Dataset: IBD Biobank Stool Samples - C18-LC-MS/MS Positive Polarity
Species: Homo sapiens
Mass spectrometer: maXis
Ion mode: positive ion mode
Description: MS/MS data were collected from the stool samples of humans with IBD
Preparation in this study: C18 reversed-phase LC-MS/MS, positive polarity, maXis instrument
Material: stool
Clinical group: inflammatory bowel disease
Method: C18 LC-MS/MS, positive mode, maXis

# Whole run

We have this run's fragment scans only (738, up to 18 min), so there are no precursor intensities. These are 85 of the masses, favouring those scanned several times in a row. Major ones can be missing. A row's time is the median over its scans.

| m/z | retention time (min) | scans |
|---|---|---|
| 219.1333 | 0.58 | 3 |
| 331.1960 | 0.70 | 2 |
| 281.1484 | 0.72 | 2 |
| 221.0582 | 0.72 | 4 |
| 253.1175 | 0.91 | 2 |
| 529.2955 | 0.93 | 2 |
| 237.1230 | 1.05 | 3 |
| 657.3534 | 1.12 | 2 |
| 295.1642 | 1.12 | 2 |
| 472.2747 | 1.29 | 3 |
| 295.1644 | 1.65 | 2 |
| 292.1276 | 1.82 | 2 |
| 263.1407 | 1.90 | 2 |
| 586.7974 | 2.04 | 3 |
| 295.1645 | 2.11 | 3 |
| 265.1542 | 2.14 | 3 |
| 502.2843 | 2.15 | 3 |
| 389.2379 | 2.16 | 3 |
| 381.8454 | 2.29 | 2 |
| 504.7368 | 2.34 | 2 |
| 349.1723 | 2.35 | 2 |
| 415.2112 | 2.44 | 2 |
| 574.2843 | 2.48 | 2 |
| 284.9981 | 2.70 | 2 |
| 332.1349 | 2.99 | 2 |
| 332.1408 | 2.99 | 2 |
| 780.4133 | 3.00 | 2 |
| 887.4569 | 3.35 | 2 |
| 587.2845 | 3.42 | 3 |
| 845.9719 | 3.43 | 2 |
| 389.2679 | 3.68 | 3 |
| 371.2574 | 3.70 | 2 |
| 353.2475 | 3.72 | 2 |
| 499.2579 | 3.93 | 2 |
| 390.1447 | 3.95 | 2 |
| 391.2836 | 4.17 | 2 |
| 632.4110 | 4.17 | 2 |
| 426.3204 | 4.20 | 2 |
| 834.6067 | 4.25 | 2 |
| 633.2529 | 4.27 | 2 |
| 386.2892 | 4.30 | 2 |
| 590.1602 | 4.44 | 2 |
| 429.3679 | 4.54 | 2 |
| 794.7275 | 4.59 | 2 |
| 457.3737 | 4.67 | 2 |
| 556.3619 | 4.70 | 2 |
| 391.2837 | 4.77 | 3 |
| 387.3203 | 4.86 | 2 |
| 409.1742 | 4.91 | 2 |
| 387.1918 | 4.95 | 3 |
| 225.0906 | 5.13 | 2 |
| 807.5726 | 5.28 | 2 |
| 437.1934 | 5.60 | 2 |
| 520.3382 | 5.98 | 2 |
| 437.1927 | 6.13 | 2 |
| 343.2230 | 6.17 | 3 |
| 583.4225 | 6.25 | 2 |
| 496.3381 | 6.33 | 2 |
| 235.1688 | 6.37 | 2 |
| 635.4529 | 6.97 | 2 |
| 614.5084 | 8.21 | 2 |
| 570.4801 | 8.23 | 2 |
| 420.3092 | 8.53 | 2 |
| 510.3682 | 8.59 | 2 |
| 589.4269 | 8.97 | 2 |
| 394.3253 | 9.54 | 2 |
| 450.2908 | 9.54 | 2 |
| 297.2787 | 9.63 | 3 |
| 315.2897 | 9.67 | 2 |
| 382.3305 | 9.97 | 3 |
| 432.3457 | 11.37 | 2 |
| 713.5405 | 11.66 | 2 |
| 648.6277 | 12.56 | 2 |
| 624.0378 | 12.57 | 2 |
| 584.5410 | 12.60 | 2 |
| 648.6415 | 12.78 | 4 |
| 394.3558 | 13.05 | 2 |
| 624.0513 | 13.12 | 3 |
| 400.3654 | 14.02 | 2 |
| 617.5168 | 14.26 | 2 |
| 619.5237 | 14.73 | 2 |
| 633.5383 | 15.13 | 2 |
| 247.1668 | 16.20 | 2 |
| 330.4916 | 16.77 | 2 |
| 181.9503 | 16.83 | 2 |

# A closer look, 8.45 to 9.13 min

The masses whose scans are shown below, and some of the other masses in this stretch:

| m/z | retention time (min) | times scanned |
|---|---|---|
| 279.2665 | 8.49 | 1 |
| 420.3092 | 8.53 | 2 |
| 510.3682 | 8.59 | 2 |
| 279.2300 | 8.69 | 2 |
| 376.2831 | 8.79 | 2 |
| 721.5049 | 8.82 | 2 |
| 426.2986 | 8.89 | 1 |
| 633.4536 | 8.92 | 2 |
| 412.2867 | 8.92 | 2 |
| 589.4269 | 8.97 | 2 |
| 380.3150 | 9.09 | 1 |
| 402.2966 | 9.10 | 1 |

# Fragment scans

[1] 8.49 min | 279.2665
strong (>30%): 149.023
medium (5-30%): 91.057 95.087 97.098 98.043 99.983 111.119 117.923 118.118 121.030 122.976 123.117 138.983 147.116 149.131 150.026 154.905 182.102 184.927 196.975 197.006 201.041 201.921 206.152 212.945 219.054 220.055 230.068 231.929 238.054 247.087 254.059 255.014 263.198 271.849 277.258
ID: Fragments with one fitting formula: 123.117 C9H15+.

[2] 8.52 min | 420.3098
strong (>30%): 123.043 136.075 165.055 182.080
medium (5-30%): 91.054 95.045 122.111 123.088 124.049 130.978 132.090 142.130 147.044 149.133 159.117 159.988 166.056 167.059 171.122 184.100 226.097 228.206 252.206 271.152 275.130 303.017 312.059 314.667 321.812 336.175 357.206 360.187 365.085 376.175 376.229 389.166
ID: Likely Tyr-C16:0, CCCCCCCCCCCCCCCC(=O)NC(Cc1ccc(O)cc1)C(=O)O or a close isomer (C25H41NO4, [M+H]+). (p = 0.76).
Peak formulas, by exact mass: 91.054: C7H7+; 123.043: C7H7O2+; 136.075: C8H10NO+; 147.044: C9H7O2+; 159.117: C12H15+; 165.055: C9H9O3+; 182.080: C9H12NO3+
Candidates for C25H41NO4 [M+H]+, with the chance of each: Tyr-C16:0, CCCCCCCCCCCCCCCC(=O)NC(Cc1ccc(O)cc1)C(=O)O 0.37; none of these 0.63

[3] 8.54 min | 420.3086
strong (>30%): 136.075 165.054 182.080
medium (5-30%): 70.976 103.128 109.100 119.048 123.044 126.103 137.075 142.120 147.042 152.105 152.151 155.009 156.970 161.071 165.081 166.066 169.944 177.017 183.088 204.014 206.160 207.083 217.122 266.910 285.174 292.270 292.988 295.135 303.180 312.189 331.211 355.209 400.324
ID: [M+H]+ of C25H41NO4; a weak lead is Tyr-C16:0, CCCCCCCCCCCCCCCC(=O)NC(Cc1ccc(O)cc1)C(=O)O or something close to it.

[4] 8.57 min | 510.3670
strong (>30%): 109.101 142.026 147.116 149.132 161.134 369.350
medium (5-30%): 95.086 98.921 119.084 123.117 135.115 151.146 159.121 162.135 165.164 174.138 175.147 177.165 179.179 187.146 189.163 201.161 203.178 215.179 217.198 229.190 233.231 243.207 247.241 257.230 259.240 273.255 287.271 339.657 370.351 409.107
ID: Fragments with one fitting formula: 149.132 C11H17+, 147.116 C11H15+, 123.117 C9H15+, 109.101 C8H13+, 95.086 C7H11+.

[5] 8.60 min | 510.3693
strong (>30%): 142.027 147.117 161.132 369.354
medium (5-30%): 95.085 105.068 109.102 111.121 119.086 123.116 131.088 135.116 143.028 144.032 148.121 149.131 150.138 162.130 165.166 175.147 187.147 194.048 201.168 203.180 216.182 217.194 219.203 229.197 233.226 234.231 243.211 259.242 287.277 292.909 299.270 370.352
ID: [M+H]+ of C29H52NO4P; best candidate, uncertain: CC(C)CCCC(C)C1CCC2C3CC=C4CC(OP(=O)(O)OCCN)CCC4(C)C3CCC12C. (p = 0.54).
Peak formulas, by exact mass: 95.085: C7H11+; 119.086: C9H11+; 123.116: C9H15+; 135.116: C10H15+; 142.027: C2H9NO4P+; 147.117: C11H15+; 161.132: C12H17+; 187.147: C14H19+; 203.180: C15H23+; 217.194: C16H25+; 233.226: C17H29+; 243.211: C18H27+; 259.242: C19H31+
Candidates for C29H52NO4P [M+H]+, with the chance of each: CC(C)CCCC(C)C1CCC2C3CC=C4CC(OP(=O)(O)OCCN)CCC4(C)C3CCC12C 0.54; CC(C)CCCC(C)C1CCC2C3CC=C4CC(NCCOP(=O)(O)O)CCC4(C)C3CCC12C (in silico) 0.04; none of these 0.42

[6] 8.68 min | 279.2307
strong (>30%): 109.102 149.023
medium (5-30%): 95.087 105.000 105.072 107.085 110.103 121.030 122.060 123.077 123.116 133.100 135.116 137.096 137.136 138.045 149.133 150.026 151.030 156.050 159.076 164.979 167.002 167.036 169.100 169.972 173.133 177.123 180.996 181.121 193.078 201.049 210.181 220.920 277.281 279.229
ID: Best ion formula, uncertain: C18H31O2+. Some main peaks are unassigned, so the spectrum may be mixed.

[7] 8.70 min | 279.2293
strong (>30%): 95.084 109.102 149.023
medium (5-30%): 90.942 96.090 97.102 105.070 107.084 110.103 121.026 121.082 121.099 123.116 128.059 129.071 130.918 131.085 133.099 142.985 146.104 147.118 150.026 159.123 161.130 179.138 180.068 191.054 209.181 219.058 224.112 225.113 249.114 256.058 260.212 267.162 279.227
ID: Fragments with one fitting formula: 97.102 C7H13+.

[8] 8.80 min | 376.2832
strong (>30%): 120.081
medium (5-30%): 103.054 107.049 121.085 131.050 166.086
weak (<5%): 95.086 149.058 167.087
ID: N-Tetradecanoylphenylalanine, C23H37NO3, [M+H]+, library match (level 2). SMILES CCCCCCCCCCCCCC(=O)NC(Cc1ccccc1)C(=O)O Chain, branch and double-bond positions are not determined.
Peak formulas, by exact mass: 95.086: C7H11+; 103.054: C8H7+; 107.049: C7H7O+; 120.081: C8H10N+; 131.050: C9H7O+; 166.086: C9H12NO2+

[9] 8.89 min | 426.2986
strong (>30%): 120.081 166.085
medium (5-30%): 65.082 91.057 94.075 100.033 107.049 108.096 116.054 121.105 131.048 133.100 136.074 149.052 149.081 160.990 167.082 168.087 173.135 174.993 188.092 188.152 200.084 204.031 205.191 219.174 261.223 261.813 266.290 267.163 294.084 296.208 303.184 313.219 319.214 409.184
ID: The ion is C27H40NO3+.

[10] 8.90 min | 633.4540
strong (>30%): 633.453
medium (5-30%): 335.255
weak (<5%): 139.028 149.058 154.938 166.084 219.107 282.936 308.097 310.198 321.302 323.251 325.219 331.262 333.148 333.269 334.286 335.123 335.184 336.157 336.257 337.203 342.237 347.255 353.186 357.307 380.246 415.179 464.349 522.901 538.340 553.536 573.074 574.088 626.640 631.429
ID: Best ion formula, uncertain: C32H66NaO10+. Another ion of the same compound would help confirm this.

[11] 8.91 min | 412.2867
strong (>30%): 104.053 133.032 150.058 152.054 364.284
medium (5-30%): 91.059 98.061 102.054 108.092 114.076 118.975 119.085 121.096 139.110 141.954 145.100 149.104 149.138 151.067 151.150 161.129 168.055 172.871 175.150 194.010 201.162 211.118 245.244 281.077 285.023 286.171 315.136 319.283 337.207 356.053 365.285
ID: Probably FA 18:2 amide of methionine, C23H41NO3S, as [M+H]+. (p = 0.76).
Peak formulas, by exact mass: 98.061: C5H8NO+; 102.054: C4H8NO2+; 104.053: C4H10NS+; 119.085: C9H11+; 133.032: C5H9O2S+; 145.100: C11H13+; 150.058: C5H12NO2S+; 175.150: C10H23S+; 201.162: C15H21+; 337.207: C19H31NO2S+•; 364.284: C22H38NO3+ loss of CH4S

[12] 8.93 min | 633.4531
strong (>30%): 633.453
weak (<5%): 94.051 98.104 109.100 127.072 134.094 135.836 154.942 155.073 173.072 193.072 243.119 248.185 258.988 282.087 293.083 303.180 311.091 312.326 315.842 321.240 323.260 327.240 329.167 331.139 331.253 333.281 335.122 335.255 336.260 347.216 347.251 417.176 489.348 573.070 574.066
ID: Best ion formula, uncertain: C32H66NaO10+. Another ion of the same compound would help confirm this.

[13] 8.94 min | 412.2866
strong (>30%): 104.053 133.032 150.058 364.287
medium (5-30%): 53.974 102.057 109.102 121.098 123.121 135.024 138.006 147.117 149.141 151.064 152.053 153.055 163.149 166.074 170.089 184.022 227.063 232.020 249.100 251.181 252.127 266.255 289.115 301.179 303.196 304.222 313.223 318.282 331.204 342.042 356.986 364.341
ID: Probably FA 18:2 amide of methionine, C23H41NO3S, as [M+H]+.

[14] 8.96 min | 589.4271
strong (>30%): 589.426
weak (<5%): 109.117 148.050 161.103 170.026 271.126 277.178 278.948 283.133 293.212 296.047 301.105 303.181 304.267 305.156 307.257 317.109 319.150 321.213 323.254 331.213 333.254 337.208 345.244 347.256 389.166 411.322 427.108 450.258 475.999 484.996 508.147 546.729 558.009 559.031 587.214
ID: Best ion formula, uncertain: C30H62NaO9+. Another ion of the same compound would help confirm this.

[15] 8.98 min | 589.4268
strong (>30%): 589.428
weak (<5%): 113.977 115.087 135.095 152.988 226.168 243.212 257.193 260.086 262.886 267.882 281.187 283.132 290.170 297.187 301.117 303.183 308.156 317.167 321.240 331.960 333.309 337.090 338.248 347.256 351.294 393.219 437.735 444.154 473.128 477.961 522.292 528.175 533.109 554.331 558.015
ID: Best ion formula, uncertain: C30H62NaO9+. Another ion of the same compound would help confirm this.

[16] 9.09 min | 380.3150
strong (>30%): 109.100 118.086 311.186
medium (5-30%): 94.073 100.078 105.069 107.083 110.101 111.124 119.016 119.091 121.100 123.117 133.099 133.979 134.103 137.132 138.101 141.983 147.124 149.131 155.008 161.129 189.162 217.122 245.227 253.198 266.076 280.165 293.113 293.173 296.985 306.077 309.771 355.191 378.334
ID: Tentatively the lipid FA 18:2 amide of valine (C23H41NO3, [M+H]+). Some main peaks are unassigned, so the spectrum may be mixed.

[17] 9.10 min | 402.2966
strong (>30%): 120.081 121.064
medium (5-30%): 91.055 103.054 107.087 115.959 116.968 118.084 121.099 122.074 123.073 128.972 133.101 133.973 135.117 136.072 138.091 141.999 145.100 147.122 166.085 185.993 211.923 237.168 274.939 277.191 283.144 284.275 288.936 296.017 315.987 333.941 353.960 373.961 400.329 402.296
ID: Comes out with scan 16, and together they fit one molecule, C23H41NO3, as [M+H]+ there and [M+Na]+ here. Tentatively the lipid FA 18:2 amide of valine (C23H41NO3, [M+Na]+). Another ion of the same compound would help confirm this. (p = 0.52).
Peak formulas, by exact mass: 91.055: C7H7+; 103.054: C8H7+; 120.081: C8H10N+; 121.064: C8H9O+; 133.101: C10H13+; 135.117: C10H15+; 136.072: C6H11NNaO+; 138.091: C8H12NO+; 145.100: C11H13+; 166.085: C9H12NO2+; 402.296: C23H41NNaO3+ precursor

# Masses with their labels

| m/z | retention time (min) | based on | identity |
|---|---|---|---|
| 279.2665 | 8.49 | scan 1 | unknown |
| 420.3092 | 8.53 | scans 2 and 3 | likely Tyr-C16:0 or an isomer, C25H41NO4 [M+H]+ |
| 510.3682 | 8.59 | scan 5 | tentatively CC(C)CCCC(C)C1CCC2C3CC=C4CC(OP(=O)(O)OCCN)CCC4(C)C3CCC12C, C29H52NO4P [M+H]+ |
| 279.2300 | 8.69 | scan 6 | tentatively C18H31O2+ (the spectrum may be mixed) |
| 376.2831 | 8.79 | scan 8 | putatively N-Tetradecanoylphenylalanine or an isomer, C23H37NO3 [M+H]+ |
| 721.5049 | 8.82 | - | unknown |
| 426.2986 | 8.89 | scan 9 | probably C27H40NO3+ |
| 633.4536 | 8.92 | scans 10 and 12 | tentatively C32H66NaO10+ |
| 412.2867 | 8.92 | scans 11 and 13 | likely FA 18:2 amide of methionine, C23H41NO3S [M+H]+ |
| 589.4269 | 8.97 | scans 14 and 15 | tentatively C30H62NaO9+ |
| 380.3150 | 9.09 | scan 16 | tentatively FA 18:2 amide of valine, C23H41NO3 [M+H]+ (the spectrum may be mixed) |
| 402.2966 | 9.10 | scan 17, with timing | probably [M+Na]+ of the molecule that gives 380.3150 (tentatively FA 18:2 amide of valine) |

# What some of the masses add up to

- At 9.09 min, 2 masses probably come from one molecule, tentatively FA 18:2 amide of valine (C23H41NO3): 380.3150 [M+H]+ and 402.2966 [M+Na]+.